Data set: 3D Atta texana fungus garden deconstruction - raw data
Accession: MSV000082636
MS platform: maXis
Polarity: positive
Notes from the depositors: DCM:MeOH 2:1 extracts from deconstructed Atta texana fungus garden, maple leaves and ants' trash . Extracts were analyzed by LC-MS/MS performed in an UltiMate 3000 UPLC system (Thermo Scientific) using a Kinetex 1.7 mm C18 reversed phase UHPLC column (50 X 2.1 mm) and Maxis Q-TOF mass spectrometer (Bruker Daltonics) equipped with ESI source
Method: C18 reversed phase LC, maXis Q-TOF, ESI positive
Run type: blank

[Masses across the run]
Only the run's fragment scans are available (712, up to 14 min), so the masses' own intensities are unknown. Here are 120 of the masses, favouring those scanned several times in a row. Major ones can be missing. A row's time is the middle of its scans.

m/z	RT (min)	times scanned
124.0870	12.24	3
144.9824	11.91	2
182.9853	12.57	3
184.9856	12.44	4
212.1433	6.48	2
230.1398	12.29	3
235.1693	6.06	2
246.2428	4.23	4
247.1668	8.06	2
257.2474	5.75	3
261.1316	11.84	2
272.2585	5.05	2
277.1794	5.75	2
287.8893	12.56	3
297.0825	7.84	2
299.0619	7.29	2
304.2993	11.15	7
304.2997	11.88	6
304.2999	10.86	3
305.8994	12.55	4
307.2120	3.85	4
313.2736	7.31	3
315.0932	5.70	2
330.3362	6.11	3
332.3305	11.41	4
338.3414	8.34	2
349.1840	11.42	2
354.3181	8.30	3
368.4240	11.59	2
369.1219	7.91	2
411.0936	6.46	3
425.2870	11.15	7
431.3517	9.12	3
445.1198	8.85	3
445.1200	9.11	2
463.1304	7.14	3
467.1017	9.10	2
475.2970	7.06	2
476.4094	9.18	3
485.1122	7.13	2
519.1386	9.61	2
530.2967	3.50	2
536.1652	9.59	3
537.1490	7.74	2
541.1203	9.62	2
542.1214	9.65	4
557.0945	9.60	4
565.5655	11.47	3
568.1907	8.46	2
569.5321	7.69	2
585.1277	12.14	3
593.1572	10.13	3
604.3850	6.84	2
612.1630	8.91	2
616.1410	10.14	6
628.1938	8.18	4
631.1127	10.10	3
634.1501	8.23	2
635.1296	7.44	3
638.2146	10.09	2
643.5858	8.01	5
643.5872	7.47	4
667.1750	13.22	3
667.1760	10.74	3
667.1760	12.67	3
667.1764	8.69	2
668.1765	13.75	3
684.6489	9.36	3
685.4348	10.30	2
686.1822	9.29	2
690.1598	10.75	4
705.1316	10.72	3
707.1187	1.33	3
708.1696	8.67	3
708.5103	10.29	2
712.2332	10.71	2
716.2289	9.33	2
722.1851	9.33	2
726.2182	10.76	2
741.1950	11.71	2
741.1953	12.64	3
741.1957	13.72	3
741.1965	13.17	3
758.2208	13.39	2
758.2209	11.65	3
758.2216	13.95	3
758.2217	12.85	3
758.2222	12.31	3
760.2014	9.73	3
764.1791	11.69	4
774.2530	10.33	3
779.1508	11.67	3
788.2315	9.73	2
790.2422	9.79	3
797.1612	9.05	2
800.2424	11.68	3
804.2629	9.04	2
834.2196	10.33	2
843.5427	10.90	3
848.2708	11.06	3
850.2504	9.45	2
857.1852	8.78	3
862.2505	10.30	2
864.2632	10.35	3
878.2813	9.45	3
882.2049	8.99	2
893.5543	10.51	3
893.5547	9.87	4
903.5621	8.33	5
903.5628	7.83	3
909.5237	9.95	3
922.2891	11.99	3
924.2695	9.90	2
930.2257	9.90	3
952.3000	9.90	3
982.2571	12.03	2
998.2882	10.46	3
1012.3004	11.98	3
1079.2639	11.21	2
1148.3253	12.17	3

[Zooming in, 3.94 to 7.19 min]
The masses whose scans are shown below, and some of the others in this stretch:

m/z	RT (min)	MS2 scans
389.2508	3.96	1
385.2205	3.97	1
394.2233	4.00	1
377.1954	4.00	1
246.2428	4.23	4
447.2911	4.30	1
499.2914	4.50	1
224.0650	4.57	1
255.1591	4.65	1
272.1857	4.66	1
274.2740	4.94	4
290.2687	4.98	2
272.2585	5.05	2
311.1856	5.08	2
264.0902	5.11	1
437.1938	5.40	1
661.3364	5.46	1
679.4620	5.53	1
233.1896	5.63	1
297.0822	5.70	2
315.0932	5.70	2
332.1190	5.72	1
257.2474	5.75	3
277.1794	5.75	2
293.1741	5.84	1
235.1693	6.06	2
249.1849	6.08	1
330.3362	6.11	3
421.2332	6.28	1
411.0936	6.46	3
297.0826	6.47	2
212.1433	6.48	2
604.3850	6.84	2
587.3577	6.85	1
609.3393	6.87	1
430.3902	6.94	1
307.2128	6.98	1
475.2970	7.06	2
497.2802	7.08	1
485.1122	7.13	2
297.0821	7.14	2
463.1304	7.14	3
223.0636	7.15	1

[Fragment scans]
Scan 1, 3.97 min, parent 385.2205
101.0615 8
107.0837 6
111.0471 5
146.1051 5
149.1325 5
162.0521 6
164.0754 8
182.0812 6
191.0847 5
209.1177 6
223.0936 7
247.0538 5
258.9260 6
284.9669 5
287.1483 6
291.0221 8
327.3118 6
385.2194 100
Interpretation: Best ion formula, uncertain: C20H33O7+. Another ion of the same compound would help confirm this.

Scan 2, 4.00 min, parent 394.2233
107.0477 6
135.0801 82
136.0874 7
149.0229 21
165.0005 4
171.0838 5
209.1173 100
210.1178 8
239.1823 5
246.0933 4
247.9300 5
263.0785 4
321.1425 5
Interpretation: Likely Bisphenol A bis(2,3-dihydroxypropyl) ether, CC(C)(c1ccc(OCC(O)CO)cc1)c1ccc(OCC(O)CO)cc1 (C21H28O6, [M+NH4]+). (p = 0.86). Class: Benzene and substituted derivatives.
Candidates for C21H28O6 [M+NH4]+, with the chance of each: Bisphenol A bis(2,3-dihydroxypropyl) ether, CC(C)(c1ccc(OCC(O)CO)cc1)c1ccc(OCC(O)CO)cc1 86%; other 14%
Peaks: m/z 209.1173 C12H17O3+; m/z 149.0229 C8H5O3+; m/z 135.0801 C9H11O+

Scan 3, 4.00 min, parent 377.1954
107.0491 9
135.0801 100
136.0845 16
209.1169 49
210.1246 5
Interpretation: Appears at about the same time as scan 2, and the two masses fit one molecule, C21H28O6, as [M+NH4]+ there and [M+H]+ here. Likely Bisphenol A bis(2,3-dihydroxypropyl) ether, CC(C)(c1ccc(OCC(O)CO)cc1)c1ccc(OCC(O)CO)cc1 (C21H28O6, [M+H]+). (p = 0.83). Class: Benzene and substituted derivatives.
Candidates for C21H28O6 [M+H]+, with the chance of each: Bisphenol A bis(2,3-dihydroxypropyl) ether, CC(C)(c1ccc(OCC(O)CO)cc1)c1ccc(OCC(O)CO)cc1 83%; other 17%
Peaks: m/z 209.1169 C12H17O3+; m/z 135.0801 C9H11O+; m/z 107.0491 C7H7O+

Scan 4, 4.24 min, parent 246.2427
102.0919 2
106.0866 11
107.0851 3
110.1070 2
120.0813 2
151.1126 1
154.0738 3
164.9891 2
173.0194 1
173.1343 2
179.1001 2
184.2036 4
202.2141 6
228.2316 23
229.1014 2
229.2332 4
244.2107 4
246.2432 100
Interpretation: The ion is C14H32NO2+. This scan alone may not settle the call. (p = 0.95).
Peaks: m/z 246.2432 C14H32NO2+ precursor; m/z 228.2316 C14H30NO+ (loss of H2O); m/z 107.0851 C8H11+; m/z 106.0866 C4H12NO2+; m/z 102.0919 C5H12NO+

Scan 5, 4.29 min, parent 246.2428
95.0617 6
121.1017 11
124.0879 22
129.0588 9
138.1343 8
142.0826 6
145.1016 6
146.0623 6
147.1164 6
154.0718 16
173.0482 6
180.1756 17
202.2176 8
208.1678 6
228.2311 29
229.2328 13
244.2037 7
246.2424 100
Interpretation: The ion is C14H32NO2+.

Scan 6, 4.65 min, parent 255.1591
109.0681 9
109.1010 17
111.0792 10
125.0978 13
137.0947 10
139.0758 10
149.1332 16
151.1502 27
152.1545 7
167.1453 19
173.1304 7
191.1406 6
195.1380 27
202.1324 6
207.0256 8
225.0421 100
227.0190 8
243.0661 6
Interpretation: Best ion formula, uncertain: C14H23O4+. Another ion of the same compound would help confirm this. Some main peaks are unassigned, so the spectrum may be mixed.

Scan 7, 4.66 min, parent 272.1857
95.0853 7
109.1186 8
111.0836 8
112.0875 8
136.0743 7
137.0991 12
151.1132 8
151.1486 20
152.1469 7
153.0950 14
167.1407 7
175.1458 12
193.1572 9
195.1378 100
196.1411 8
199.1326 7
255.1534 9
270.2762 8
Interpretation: The ion is C14H26NO4+. (p = 0.94).
Peaks: m/z 199.1326 C11H19O3+ (loss of C3H7NO); m/z 195.1378 C12H19O2+ (loss of C2H7NO2); m/z 151.1486 C11H19+; m/z 95.0853 C7H11+

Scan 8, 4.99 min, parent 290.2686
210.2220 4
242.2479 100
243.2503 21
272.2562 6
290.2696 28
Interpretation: Best ion formula, uncertain: C16H36NO3+. This scan alone may not settle the call. (p = 0.72).
Peaks: m/z 290.2696 C16H36NO3+ precursor; m/z 242.2479 C15H32NO+ (loss of CH4O2); m/z 210.2220 C14H28N+

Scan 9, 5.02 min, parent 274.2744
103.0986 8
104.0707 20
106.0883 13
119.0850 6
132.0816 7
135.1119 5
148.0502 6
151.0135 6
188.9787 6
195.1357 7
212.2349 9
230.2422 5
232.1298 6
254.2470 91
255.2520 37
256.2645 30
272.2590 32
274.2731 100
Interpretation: Best ion formula, uncertain: C16H36NO2+. This scan alone may not settle the call.

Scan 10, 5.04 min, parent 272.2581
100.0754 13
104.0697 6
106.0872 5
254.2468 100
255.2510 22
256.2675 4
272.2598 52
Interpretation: The ion is C16H34NO2+. This scan alone may not settle the call. (p = 0.94).
Peaks: m/z 272.2598 C16H34NO2+ precursor; m/z 254.2468 C16H32NO+ (loss of H2O); m/z 106.0872 C4H12NO2+; m/z 104.0697 C4H10NO2+; m/z 100.0754 C5H10NO+

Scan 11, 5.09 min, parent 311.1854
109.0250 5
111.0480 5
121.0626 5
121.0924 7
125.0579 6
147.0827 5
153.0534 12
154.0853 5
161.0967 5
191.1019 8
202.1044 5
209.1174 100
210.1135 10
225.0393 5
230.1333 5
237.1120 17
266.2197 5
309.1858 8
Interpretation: Likely formula C17H26O5 ([M+H]+, ion C17H27O5+). This scan alone may not settle the call. (p = 0.84).
Peaks: m/z 237.1120 C13H17O4+ (loss of C4H10O); m/z 209.1174 C12H17O3+; m/z 161.0967 C11H13O+

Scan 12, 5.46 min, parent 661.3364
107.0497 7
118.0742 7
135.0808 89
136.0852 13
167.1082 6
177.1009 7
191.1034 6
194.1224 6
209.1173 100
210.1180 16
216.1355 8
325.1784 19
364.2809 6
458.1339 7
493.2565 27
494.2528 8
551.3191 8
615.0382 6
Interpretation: Tentatively CC(C)(c1ccc(OCC(O)CO)cc1)c1ccc(OCC(O)COc2ccc(C(C)(C)c3ccc(OCC(O)CO)cc3)cc2)cc1 (C39H48O9, [M+H]+). (p = 0.62). Class: Benzene and substituted derivatives.
Candidates for C39H48O9 [M+H]+, with the chance of each: CC(C)(c1ccc(OCC(O)CO)cc1)c1ccc(OCC(O)COc2ccc(C(C)(C)c3ccc(OCC(O)CO)cc3)cc2)cc1 62%; COC(O)COc1ccc(C(C)(C)c2ccc(OCC(O)COc3ccc(C(C)(C)c4ccc(OCC(O)OC)cc4)cc3)cc2)cc1 11%; other 27%
Peaks: m/z 493.2565 C30H37O6+; m/z 325.1784 C21H25O3+; m/z 209.1173 C12H17O3+; m/z 135.0808 C9H11O+; m/z 107.0497 C7H7O+

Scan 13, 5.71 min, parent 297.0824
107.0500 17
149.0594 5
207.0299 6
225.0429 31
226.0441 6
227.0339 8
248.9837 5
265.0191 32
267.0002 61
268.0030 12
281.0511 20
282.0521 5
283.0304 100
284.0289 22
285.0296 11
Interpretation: Likely siloxane background ion. This scan alone may not settle the call. (p = 0.93)

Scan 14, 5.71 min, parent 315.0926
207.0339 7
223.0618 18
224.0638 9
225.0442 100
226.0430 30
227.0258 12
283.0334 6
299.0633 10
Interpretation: Likely siloxane background ion. (p = 0.95)

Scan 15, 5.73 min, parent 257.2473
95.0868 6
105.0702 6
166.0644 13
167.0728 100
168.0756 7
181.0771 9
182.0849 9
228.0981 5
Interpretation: Best ion formula, uncertain: C16H33O2+. Some main peaks are unassigned, so the spectrum may be mixed.

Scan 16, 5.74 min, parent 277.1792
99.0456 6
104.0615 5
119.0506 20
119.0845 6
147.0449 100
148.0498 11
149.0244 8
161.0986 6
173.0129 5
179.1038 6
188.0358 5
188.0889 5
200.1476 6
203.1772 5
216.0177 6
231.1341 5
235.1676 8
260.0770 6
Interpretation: Likely formula C17H24O3 ([M+H]+, ion C17H25O3+). This scan alone may not settle the call. (p = 0.84).
Peaks: m/z 147.0449 C9H7O2+; m/z 119.0845 C9H11+

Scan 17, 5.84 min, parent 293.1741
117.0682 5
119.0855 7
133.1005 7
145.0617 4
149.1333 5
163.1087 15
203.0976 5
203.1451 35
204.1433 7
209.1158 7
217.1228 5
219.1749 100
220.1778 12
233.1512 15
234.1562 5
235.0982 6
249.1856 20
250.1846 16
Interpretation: The ion is C17H25O4+. (p = 0.97).
Peaks: m/z 249.1856 C16H25O2+ (loss of CO2); m/z 219.1749 C15H23O+ (loss of C2H2O3); m/z 217.1228 C14H17O2+ (loss of C3H8O2); m/z 149.1333 C11H17+; m/z 133.1005 C10H13+; m/z 119.0855 C9H11+

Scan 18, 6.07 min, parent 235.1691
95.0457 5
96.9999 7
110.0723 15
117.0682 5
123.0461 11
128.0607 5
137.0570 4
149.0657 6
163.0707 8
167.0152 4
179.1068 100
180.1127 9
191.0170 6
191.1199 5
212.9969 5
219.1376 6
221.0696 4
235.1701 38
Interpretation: Tentatively 3,5-Ditert-butyl-4-hydroxybenzaldehyde, CC(C)(C)c1cc(C=O)cc(C(C)(C)C)c1O (C15H22O2, [M+H]+). This scan alone may not settle the call. (p = 0.68).
Candidates for C15H22O2 [M+H]+, with the chance of each: 3,5-Ditert-butyl-4-hydroxybenzaldehyde, CC(C)(C)c1cc(C=O)cc(C(C)(C)C)c1O 68%; 3,5-Di-tert-butylsalicylaldehyde, CC(C)(C)c1cc(C=O)c(O)c(C(C)(C)C)c1 17%; other 15%
Peaks: m/z 235.1701 C15H23O2+ precursor; m/z 219.1376 C14H19O2+ (loss of CH4); m/z 179.1068 C11H15O2+ (loss of C4H8)

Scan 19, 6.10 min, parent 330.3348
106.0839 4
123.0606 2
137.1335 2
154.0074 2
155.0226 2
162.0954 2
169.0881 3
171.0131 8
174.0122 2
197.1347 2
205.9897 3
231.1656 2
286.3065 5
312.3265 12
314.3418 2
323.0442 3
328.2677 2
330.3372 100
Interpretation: Best ion formula, uncertain: C20H44NO2+. This scan alone may not settle the call.

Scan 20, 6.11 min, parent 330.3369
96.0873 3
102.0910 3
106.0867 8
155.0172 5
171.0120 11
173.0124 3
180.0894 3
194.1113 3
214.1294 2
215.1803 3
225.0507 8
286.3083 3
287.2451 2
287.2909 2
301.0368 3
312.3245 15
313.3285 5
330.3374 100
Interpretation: The ion is C20H44NO2+.

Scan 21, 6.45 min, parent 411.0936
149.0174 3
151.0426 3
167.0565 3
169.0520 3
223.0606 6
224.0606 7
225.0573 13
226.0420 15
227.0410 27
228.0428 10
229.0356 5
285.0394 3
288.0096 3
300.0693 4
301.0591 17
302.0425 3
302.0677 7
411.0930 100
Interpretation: Candidate ion formulas, none certain: C20H16FN4O3S+ 0.81. If C20H16FN4O3S+: peaks explained: 302.0425 C19H9FNS+, 300.0693 C16H14NO3S+, 224.0606 C13H7FN3+, 223.0606 C12H7N4O+, 169.0520 C6H6FN4O+.

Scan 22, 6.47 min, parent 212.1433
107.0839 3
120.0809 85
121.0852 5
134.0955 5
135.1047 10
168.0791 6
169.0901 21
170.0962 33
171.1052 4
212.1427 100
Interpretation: Tentatively N-phenyl-4-propan-2-ylaniline, CC(C)c1ccc(Nc2ccccc2)cc1 (C15H17N, [M+H]+). (p = 0.66). Class: Benzene and substituted derivatives.
Candidates for C15H17N [M+H]+, with the chance of each: N-phenyl-4-propan-2-ylaniline, CC(C)c1ccc(Nc2ccccc2)cc1 66%; other 34%
Peaks: m/z 212.1427 C15H18N+ precursor; m/z 170.0962 C12H12N+ (loss of C3H6); m/z 135.1047 C9H13N+•; m/z 134.0955 C9H12N+ (loss of C6H6); m/z 120.0809 C8H10N+ (loss of C7H8)

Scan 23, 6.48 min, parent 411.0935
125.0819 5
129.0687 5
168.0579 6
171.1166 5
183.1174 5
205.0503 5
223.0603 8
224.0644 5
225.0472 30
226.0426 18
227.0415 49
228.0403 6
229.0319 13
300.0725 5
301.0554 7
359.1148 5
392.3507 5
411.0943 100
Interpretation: Candidate ion formulas, none certain: C20H16FN4O3S+ 0.81. If C20H16FN4O3S+: fragments: 359.1148 C20H15N4O3+, 228.0403 C11H6N3O3+, 226.0426 C12H8N3S+, 224.0644 C10H11FN3S+, 223.0603 C12H7N4O+, 125.0819 C5H9N4+.

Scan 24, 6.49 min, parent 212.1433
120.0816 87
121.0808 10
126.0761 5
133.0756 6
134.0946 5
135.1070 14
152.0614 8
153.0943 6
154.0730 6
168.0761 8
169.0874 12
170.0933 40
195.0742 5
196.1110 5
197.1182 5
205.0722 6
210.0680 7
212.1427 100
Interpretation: Best ion formula, uncertain: C15H18N+. This spectrum alone may not be enough to confirm it. (p = 0.84).
Candidates for C15H17N [M+H]+, with the chance of each: N-phenyl-4-propan-2-ylaniline, CC(C)c1ccc(Nc2ccccc2)cc1 39%; other 61%
Peaks: m/z 212.1427 C15H18N+ precursor; m/z 196.1110 C14H14N+ (loss of CH4); m/z 120.0816 C8H10N+ (loss of C7H8)

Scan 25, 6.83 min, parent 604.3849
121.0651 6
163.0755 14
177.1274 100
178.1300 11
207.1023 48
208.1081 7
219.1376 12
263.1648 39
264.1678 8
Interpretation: Likely Cc1cc(CCC(=O)OCCOCCOCCOC(=O)CCc2cc(C)c(O)c(C(C)(C)C)c2)cc(C(C)(C)C)c1O (C34H50O8, [M+NH4]+). (p = 0.84).
Candidates for C34H50O8 [M+NH4]+, with the chance of each: Cc1cc(CCC(=O)OCCOCCOCCOC(=O)CCc2cc(C)c(O)c(C(C)(C)C)c2)cc(C(C)(C)C)c1O 84%; other 16%
Peaks: m/z 263.1648 C16H23O3+; m/z 219.1376 C14H19O2+; m/z 207.1023 C12H15O3+; m/z 177.1274 C12H17O+; m/z 163.0755 C10H11O2+; m/z 121.0651 C8H9O+

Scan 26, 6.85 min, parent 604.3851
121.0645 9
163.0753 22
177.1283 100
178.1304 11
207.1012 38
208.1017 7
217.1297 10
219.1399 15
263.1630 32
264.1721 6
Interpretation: Best ion formula, uncertain: C34H54NO8+. Another ion of the same compound would help confirm this.

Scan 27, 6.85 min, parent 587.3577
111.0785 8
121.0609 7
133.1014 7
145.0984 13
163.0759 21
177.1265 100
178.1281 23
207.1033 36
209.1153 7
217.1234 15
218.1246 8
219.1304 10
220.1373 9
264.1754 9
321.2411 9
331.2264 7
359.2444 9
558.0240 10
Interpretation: Appears at about the same time as scan 25, and together they fit one molecule, C34H50O8, as [M+NH4]+ there and [M+H]+ here. Likely Cc1cc(CCC(=O)OCCOCCOCCOC(=O)CCc2cc(C)c(O)c(C(C)(C)C)c2)cc(C(C)(C)C)c1O or a close isomer (C34H50O8, [M+H]+). (p = 0.75).
Candidates for C34H50O8 [M+H]+, with the chance of each: Cc1cc(CCC(=O)OCCOCCOCCOC(=O)CCc2cc(C)c(O)c(C(C)(C)C)c2)cc(C(C)(C)C)c1O 43%; other 57%
Peaks: m/z 331.2264 C21H31O3+; m/z 321.2411 C20H33O3+; m/z 177.1265 C12H17O+; m/z 163.0759 C10H11O2+; m/z 133.1014 C10H13+

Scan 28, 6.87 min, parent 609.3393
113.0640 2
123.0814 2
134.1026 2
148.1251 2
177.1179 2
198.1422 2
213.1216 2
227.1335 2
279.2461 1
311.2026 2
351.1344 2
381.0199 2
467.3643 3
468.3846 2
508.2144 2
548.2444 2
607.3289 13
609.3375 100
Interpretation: Elutes with scan 25, and the two masses fit one molecule, C34H50O8, as [M+NH4]+ there and [M+Na]+ here. The ion is then C34H50NaO8+.

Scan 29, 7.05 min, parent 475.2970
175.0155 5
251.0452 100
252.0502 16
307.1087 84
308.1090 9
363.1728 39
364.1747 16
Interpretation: Likely formula C28H43O4P ([M+H]+, ion C28H44O4P+).

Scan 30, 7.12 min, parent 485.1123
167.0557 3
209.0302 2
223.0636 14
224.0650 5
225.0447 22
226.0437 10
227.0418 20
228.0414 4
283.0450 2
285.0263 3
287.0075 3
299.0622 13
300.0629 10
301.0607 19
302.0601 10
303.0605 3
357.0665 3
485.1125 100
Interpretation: Likely siloxane background ion. (p = 0.90)

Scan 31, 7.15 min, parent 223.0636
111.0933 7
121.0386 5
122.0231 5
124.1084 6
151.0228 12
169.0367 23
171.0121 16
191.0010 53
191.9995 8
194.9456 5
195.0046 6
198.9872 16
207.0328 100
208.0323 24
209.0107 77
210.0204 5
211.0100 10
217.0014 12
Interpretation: Likely metal adduct ion. (p = 0.67)

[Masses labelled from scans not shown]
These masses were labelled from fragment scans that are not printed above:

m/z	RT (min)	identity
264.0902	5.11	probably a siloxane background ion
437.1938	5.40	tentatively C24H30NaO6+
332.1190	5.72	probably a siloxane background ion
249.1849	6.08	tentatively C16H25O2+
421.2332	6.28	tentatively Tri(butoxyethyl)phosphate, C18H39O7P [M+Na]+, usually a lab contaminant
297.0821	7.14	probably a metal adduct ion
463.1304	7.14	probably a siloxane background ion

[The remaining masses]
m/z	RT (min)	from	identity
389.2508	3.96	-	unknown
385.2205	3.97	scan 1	tentatively C20H33O7+
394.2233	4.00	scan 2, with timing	probably [M+NH4]+ of the molecule that gives 377.1954 (likely Bisphenol A bis(2,3-dihydroxypropyl) ether), usually a lab contaminant
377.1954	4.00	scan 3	likely Bisphenol A bis(2,3-dihydroxypropyl) ether, C21H28O6 [M+H]+, usually a lab contaminant
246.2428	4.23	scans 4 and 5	probably C14H32NO2+
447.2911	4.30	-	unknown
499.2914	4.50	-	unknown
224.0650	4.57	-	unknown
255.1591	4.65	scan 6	tentatively C14H23O4+ (the spectrum may be mixed)
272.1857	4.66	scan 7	C14H26NO4+
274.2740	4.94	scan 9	tentatively C16H36NO2+
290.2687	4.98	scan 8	tentatively C16H36NO3+
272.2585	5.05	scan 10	probably C16H34NO2+
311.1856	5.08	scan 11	probably C17H26O5 [M+H]+
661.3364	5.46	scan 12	tentatively CC(C)(c1ccc(OCC(O)CO)cc1)c1ccc(OCC(O)COc2ccc(C(C)(C)c3ccc(OCC(O)CO)cc3)cc2)cc1, C39H48O9 [M+H]+, usually a lab contaminant
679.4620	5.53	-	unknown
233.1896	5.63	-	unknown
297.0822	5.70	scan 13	probably a siloxane background ion
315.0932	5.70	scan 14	probably a siloxane background ion
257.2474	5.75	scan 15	tentatively C16H33O2+ (the spectrum may be mixed)
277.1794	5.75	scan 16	probably C17H24O3 [M+H]+
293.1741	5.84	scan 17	C17H25O4+
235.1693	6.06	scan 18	tentatively 3,5-Ditert-butyl-4-hydroxybenzaldehyde, C15H22O2 [M+H]+, usually a lab contaminant
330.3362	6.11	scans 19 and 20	tentatively C20H44NO2+
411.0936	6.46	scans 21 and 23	unknown
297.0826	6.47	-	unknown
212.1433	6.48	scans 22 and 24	tentatively N-phenyl-4-propan-2-ylaniline, C15H17N [M+H]+, usually a lab contaminant
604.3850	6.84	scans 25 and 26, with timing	probably [M+NH4]+ of the molecule that gives 587.3577 (C34H50O8), usually a lab contaminant
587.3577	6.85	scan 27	likely Cc1cc(CCC(=O)OCCOCCOCCOC(=O)CCc2cc(C)c(O)c(C(C)(C)C)c2)cc(C(C)(C)C)c1O or an isomer, C34H50O8 [M+H]+, usually a lab contaminant
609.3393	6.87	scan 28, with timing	probably [M+Na]+ of the molecule that gives 587.3577 (C34H50O8), usually a lab contaminant
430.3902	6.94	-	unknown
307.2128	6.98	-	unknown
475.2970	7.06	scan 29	probably C28H43O4P [M+H]+
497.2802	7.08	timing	probably [M+Na]+ of the molecule that gives 475.2970 (C28H43O4P)
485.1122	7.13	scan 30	probably a siloxane background ion
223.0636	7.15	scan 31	probably a metal adduct ion

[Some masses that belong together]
- At 4.00 min, 2 masses probably come from one molecule, likely Bisphenol A bis(2,3-dihydroxypropyl) ether (C21H28O6), usually a lab contaminant: 377.1954 [M+H]+ and 394.2233 [M+NH4]+.
- At 6.85 min, 3 masses probably come from one molecule, likely Cc1cc(CCC(=O)OCCOCCOCCOC(=O)CCc2cc(C)c(O)c(C(C)(C)C)c2)cc(C(C)(C)C)c1O or an isomer (C34H50O8), usually a lab contaminant: 587.3577 [M+H]+, 609.3393 [M+Na]+ and 604.3850 [M+NH4]+.
- At 7.06 min, 2 masses probably come from one molecule, C28H43O4P: 475.2970 [M+H]+ and 497.2802 [M+Na]+.